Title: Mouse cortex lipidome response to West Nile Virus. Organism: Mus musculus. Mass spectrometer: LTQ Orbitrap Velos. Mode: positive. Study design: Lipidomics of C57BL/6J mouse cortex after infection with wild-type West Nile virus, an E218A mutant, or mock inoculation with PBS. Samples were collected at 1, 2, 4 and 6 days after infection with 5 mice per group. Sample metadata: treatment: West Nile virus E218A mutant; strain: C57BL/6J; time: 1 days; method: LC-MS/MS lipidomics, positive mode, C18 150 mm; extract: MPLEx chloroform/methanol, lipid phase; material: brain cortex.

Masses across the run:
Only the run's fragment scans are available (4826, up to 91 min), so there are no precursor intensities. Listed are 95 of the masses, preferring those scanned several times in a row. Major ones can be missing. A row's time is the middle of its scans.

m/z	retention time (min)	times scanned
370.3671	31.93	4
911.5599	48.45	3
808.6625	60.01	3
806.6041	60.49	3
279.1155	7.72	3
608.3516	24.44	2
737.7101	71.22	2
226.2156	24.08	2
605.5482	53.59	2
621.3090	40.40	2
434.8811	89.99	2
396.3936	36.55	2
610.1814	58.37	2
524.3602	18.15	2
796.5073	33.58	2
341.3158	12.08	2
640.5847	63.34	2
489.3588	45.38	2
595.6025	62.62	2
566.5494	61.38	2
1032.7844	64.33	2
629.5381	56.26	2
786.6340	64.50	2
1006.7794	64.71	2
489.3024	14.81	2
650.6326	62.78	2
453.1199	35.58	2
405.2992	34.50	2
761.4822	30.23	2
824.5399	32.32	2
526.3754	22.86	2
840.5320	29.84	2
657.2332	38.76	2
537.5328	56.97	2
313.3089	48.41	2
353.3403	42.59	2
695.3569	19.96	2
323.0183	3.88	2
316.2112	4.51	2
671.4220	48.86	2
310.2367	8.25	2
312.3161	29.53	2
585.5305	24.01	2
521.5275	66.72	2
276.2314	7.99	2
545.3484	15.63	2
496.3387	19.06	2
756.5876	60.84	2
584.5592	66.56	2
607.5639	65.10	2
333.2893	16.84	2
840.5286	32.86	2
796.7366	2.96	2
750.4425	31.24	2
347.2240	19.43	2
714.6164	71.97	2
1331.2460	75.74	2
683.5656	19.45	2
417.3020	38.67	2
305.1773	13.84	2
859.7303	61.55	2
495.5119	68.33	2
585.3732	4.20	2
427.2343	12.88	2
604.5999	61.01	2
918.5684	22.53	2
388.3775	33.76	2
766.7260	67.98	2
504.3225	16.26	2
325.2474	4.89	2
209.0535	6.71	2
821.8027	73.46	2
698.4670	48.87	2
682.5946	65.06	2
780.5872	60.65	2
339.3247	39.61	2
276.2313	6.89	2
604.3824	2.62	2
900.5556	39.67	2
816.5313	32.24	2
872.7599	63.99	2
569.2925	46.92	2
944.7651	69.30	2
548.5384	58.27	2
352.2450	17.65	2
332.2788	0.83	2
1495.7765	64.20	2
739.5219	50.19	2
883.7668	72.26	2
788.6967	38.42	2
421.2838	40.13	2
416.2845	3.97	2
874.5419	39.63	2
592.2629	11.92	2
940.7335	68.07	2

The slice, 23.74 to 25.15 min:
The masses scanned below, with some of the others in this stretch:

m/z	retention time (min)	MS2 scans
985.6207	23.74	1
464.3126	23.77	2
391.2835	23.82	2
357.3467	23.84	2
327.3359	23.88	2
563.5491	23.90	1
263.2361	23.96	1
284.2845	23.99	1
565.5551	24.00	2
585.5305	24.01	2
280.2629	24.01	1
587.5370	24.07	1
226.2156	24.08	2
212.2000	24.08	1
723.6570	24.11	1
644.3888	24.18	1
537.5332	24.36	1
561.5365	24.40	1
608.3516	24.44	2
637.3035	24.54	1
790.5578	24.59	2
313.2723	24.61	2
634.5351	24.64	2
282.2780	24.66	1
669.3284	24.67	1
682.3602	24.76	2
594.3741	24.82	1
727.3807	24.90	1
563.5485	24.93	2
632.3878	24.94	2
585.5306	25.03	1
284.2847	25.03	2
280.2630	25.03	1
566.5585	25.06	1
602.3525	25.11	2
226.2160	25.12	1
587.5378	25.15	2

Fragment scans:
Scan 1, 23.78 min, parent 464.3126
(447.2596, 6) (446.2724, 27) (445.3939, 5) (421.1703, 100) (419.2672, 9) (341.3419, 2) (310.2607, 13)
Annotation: The ion is C23H47NO6P+. This scan alone may not settle the call. Much of the strong signal is not assigned to this ion.

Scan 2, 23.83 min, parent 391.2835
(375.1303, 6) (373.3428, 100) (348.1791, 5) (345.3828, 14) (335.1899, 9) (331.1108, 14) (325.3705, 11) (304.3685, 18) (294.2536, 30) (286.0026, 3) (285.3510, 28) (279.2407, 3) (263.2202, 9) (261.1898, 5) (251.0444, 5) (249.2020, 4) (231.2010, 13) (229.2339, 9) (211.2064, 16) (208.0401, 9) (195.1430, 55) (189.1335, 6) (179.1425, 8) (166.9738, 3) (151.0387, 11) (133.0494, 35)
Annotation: Ion formula probably C24H39O4+.

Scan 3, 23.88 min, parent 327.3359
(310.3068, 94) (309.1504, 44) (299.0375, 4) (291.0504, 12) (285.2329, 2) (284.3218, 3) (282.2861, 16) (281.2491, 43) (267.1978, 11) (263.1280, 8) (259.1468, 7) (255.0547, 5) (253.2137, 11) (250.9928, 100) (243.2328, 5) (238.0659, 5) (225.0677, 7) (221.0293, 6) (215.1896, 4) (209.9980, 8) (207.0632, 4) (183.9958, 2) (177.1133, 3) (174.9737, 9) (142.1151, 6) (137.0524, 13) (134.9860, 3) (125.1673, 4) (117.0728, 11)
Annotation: Ion formula probably C20H43N2O+. Much of the strong signal is not assigned to this ion.

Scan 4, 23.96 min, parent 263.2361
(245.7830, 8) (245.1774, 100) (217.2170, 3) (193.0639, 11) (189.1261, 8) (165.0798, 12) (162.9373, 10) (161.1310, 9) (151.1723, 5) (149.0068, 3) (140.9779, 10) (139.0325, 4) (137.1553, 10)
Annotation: The ion is C18H31O+. This scan alone may not settle the call. Much of the strong signal is not assigned to this ion.

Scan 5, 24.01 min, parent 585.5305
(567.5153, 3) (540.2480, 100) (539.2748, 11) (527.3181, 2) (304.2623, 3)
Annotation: Ion formula probably C36H70N2NaO2+. Another ion of the same compound would help confirm this. Much of the strong signal is not assigned to this ion.

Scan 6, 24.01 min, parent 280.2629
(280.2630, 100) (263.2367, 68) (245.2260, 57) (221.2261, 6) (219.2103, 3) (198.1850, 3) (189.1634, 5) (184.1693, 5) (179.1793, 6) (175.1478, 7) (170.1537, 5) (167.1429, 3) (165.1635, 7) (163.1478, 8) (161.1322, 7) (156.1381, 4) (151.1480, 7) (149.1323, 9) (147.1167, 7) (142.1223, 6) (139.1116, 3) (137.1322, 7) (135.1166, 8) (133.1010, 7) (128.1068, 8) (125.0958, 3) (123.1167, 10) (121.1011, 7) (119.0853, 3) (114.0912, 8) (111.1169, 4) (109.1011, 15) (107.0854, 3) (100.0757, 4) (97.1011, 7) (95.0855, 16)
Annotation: Likely the lipid FA 18:2 amide (C18H33NO, [M+H]+). Confidence 0.84.
Assigned peaks:
  95.0855 C7H11+
  97.1011 C7H13+
  100.0757 C5H10NO+
  107.0854 C8H11+
  109.1011 C8H13+
  111.1169 C8H15+
  114.0912 C6H12NO+
  119.0853 C9H11+
  121.1011 C9H13+
  123.1167 C9H15+
  125.0958 C8H13O+
  128.1068 C7H14NO+
  133.1010 C10H13+
  135.1166 C10H15+
  137.1322 C10H17+
  139.1116 C9H15O+
  142.1223 C8H16NO+
  147.1167 C11H15+
  149.1323 C11H17+
  151.1480 C11H19+
  156.1381 C9H18NO+
  163.1478 C12H19+
  165.1635 C12H21+
  167.1429 C11H19O+
  170.1537 C10H20NO+
  179.1793 C13H23+
  184.1693 C11H22NO+ loss of C7H12
  198.1850 C12H24NO+ loss of C6H10
  219.2103 C16H27+ loss of C2H7NO
  221.2261 C16H29+ loss of C2H5NO
  245.2260 C18H29+ loss of H2O + NH3
  263.2367 C18H31O+ loss of NH3
  280.2630 C18H34NO+ precursor

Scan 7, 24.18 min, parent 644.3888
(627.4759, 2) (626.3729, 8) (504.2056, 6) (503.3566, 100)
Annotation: Ion formula probably C33H59NO9P+. This scan alone may not settle the call.

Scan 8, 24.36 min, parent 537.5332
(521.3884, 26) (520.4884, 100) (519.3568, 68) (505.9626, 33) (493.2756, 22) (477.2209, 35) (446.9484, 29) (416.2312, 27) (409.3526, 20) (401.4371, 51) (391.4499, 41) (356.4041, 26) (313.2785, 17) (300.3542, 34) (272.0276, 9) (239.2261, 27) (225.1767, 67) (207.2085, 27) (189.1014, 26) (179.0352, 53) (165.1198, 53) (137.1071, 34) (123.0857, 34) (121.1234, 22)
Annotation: Likely siloxane background ion. This scan alone may not settle the call. Confidence 0.93.

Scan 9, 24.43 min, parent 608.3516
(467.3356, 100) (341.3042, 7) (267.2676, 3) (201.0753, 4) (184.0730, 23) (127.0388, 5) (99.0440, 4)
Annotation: Ion formula probably C29H55NO10P+. Confidence 0.53.
Assigned peaks:
  127.0388 C6H7O3+
  184.0730 C5H15NO4P+
  201.0753 C9H13O5+
  341.3042 C21H41O3+
  467.3356 C27H47O6+

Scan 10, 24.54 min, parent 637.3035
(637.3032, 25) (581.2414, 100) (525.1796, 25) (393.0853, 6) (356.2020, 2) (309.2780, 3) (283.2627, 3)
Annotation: Losses from the precursor: C4H8 to 581.2414. Formula candidates: C29H49O15+, score 0.87. Top candidate: [M+H]+ of C29H48O15. Assuming C29H49O15+: peaks explained: 581.2414 C25H41O15+, 525.1796 C21H33O15+, 393.0853 C11H21O15+.

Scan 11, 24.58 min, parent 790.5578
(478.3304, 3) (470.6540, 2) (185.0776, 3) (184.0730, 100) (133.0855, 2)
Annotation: Ion C42H81NO10P+, likely [M+H]+ of C42H80NO10P; structure open. Confidence 0.92. Likely class: Glycerophospholipids.
Assigned peaks:
  184.0730 C5H15NO4P+

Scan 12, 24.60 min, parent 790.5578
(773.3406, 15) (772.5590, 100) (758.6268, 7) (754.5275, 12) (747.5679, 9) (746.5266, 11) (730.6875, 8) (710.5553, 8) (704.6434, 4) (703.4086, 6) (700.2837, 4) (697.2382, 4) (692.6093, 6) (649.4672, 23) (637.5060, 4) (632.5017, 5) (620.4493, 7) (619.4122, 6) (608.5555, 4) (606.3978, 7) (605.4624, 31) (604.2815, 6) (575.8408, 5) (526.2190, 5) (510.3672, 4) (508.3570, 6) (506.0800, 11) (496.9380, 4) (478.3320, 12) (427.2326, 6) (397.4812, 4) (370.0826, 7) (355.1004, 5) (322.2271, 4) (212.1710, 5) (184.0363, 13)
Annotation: The ion is C42H81NO10P+. This scan alone may not settle the call.

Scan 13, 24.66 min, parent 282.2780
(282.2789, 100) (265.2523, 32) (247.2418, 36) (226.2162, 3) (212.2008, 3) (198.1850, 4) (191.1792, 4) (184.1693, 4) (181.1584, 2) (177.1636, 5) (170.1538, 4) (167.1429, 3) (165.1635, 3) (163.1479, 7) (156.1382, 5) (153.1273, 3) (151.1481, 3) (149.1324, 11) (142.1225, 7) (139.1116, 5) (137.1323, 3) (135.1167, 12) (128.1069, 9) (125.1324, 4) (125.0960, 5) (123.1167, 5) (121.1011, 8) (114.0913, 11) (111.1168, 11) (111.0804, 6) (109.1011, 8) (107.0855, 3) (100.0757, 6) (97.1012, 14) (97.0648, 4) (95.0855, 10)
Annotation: A weak lead: FA 18:1 amide, C18H35NO, [M+H]+. Confidence 0.53.
Assigned peaks:
  95.0855 C7H11+
  97.0648 C6H9O+
  97.1012 C7H13+
  100.0757 C5H10NO+
  107.0855 C8H11+
  109.1011 C8H13+
  111.0804 C7H11O+
  111.1168 C8H15+
  114.0913 C6H12NO+
  121.1011 C9H13+
  123.1167 C9H15+
  125.0960 C8H13O+
  125.1324 C9H17+
  128.1069 C7H14NO+
  135.1167 C10H15+
  137.1323 C10H17+
  139.1116 C9H15O+
  142.1225 C8H16NO+
  149.1324 C11H17+
  151.1481 C11H19+
  153.1273 C10H17O+
  156.1382 C9H18NO+
  165.1635 C12H21+
  167.1429 C11H19O+
  170.1538 C10H20NO+
  181.1584 C12H21O+
  184.1693 C11H22NO+ loss of C7H14
  198.1850 C12H24NO+ loss of C6H12
  212.2008 C13H26NO+ loss of C5H10
  226.2162 C14H28NO+ loss of C4H8
  247.2418 C18H31+ loss of H2O + NH3
  265.2523 C18H33O+ loss of NH3
  282.2789 C18H36NO+ precursor

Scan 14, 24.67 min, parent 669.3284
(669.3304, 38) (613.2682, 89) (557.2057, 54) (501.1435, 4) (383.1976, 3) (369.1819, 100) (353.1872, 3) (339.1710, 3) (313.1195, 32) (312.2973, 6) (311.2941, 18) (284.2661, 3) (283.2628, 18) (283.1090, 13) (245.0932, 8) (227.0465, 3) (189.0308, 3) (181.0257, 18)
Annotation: Ion formula probably C34H55O9P2+. The call may need more than this one scan. Confidence 0.53.
Assigned peaks:
  181.0257 C5H10O5P+
  245.0932 C11H18O4P+
  283.1090 C14H20O4P+
  283.2628 C18H35O2+
  311.2941 C20H39O2+
  313.1195 C15H22O5P+
  369.1819 C19H30O5P+
  501.1435 C22H31O9P2+
  557.2057 C26H39O9P2+
  613.2682 C30H47O9P2+ loss of C4H8
  669.3304 C34H55O9P2+ precursor

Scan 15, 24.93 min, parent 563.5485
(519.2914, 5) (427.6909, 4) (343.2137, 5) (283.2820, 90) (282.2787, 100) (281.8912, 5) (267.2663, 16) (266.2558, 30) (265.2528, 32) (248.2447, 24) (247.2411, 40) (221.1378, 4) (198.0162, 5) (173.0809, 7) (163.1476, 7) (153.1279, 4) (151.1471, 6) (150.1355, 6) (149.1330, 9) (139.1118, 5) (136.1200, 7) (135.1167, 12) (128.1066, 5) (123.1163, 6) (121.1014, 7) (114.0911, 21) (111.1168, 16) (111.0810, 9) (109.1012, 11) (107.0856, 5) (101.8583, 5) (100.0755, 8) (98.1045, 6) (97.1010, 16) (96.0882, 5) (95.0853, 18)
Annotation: The ion is C36H71N2O2+. Confidence 1.00. Likely class: Fatty Acyls.
Assigned peaks:
  95.0853 C7H11+
  97.1010 C7H13+
  100.0755 C5H10NO+
  107.0856 C8H11+
  109.1012 C8H13+
  111.0810 C7H11O+
  111.1168 C8H15+
  114.0911 C6H12NO+
  121.1014 C9H13+
  123.1163 C9H15+
  128.1066 C7H14NO+
  135.1167 C10H15+
  139.1118 C9H15O+
  149.1330 C11H17+
  151.1471 C11H19+
  153.1279 C10H17O+
  163.1476 C12H19+
  247.2411 C18H31+
  265.2528 C18H33O+
  282.2787 C18H36NO+

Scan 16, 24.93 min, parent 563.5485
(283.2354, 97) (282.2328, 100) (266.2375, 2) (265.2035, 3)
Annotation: The ion is C36H71N2O2+. This scan alone may not settle the call. Confidence 0.98.
Assigned peaks:
  282.2328 C21H30+•

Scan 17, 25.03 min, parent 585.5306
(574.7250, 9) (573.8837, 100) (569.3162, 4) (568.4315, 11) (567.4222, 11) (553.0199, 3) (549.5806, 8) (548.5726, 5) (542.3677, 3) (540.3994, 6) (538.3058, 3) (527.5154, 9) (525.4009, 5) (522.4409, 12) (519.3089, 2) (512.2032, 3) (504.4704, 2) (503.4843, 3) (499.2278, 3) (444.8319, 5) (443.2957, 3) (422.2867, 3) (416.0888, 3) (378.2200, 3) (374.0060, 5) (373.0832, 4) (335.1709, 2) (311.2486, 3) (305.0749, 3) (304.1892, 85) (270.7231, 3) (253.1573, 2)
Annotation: The ion is C36H70N2NaO2+. Another ion of the same compound would help confirm this.

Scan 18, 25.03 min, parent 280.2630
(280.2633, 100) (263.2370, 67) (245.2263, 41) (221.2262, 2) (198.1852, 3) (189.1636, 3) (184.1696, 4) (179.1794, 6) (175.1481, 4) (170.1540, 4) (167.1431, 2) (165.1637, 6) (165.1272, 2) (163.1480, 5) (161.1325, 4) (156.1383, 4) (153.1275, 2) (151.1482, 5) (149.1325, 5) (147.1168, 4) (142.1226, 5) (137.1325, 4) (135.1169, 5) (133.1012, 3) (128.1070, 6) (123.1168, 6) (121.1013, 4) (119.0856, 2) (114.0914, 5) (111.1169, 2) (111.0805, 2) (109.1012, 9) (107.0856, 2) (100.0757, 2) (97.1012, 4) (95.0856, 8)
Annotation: The ion is C18H34NO+. Confidence 1.00. Likely class: Fatty Acyls.
Assigned peaks:
  95.0856 C7H11+
  97.1012 C7H13+
  109.1012 C8H13+
  114.0914 C6H12NO+
  121.1013 C9H13+
  123.1168 C9H15+
  128.1070 C7H14NO+
  133.1012 C10H13+
  135.1169 C10H15+
  137.1325 C10H17+
  142.1226 C8H16NO+
  147.1168 C11H15+
  149.1325 C11H17+
  151.1482 C11H19+
  156.1383 C9H18NO+
  163.1480 C12H19+
  165.1637 C12H21+
  170.1540 C10H20NO+
  179.1794 C13H23+
  184.1696 C11H22NO+ loss of C7H12
  198.1852 C12H24NO+ loss of C6H10
  245.2263 C18H29+ loss of H2O + NH3
  263.2370 C18H31O+ loss of NH3
  280.2633 C18H34NO+ precursor

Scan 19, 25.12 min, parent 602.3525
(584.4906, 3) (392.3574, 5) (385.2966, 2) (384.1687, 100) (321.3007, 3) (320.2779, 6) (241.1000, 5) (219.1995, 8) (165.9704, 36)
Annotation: Likely Cn1c(=O)n(Cc2cc(C(C)(C)C)c(O)c(C(C)(C)C)c2)c(=O)n(Cc2cc(C(C)(C)C)c(O)c(C(C)(C)C)c2)c1=O (C34H49N3O5, [M+Na]+). Confidence 0.73. Likely class: Benzene and substituted derivatives. This scan alone may not settle the call.
Candidates for C34H49N3O5 [M+Na]+, with the chance of each:
  Cn1c(=O)n(Cc2cc(C(C)(C)C)c(O)c(C(C)(C)C)c2)c(=O)n(Cc2cc(C(C)(C)C)c(O)c(C(C)(C)C)c2)c1=O (0.73)
  not listed (0.27)
Assigned peaks:
  241.1000 C19H13+
  320.2779 C17H38NO4+
  384.1687 C22H23N3NaO2+

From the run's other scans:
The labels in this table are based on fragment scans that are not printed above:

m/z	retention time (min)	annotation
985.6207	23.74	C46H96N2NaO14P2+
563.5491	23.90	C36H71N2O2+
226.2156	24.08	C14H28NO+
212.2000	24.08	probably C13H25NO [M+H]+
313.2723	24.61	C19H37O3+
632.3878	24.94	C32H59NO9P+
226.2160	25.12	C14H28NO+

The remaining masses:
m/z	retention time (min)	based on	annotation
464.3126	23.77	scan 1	probably C23H47NO6P+ (the spectrum may be mixed)
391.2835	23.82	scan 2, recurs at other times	tentatively C24H39O4+ (perhaps background, or a peak's tail)
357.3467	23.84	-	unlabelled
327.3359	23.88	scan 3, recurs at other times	tentatively C20H43N2O+ (the spectrum may be mixed) (perhaps background, or a peak's tail)
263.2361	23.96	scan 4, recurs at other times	probably C18H31O+ (the spectrum may be mixed) (perhaps background, or a peak's tail)
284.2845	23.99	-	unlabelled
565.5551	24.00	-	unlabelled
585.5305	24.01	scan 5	tentatively C36H70N2NaO2+ (the spectrum may be mixed)
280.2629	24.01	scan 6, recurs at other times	likely FA 18:2 amide, C18H33NO [M+H]+ (perhaps background, or a peak's tail)
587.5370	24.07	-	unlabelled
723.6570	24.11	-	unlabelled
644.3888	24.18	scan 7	tentatively C33H59NO9P+
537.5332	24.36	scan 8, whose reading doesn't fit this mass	unlabelled
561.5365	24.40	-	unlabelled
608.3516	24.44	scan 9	tentatively C29H55NO10P+
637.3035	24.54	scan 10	unlabelled
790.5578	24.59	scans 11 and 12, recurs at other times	probably C42H80NO10P [M+H]+ (perhaps background, or a peak's tail)
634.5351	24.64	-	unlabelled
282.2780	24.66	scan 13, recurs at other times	tentatively FA 18:1 amide, C18H35NO [M+H]+, usually a lab contaminant (perhaps background, or a peak's tail)
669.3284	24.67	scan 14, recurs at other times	tentatively C34H55O9P2+ (perhaps background, or a peak's tail)
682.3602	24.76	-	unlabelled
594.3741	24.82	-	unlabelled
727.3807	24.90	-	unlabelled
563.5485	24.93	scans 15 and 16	C36H71N2O2+
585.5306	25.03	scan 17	probably C36H70N2NaO2+
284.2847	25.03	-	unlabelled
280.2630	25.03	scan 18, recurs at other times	C18H34NO+ (perhaps background, or a peak's tail)
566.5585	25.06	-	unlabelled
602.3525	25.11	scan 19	likely Cn1c(=O)n(Cc2cc(C(C)(C)C)c(O)c(C(C)(C)C)c2)c(=O)n(Cc2cc(C(C)(C)C)c(O)c(C(C)(C)C)c2)c1=O, C34H49N3O5 [M+Na]+, usually a lab contaminant
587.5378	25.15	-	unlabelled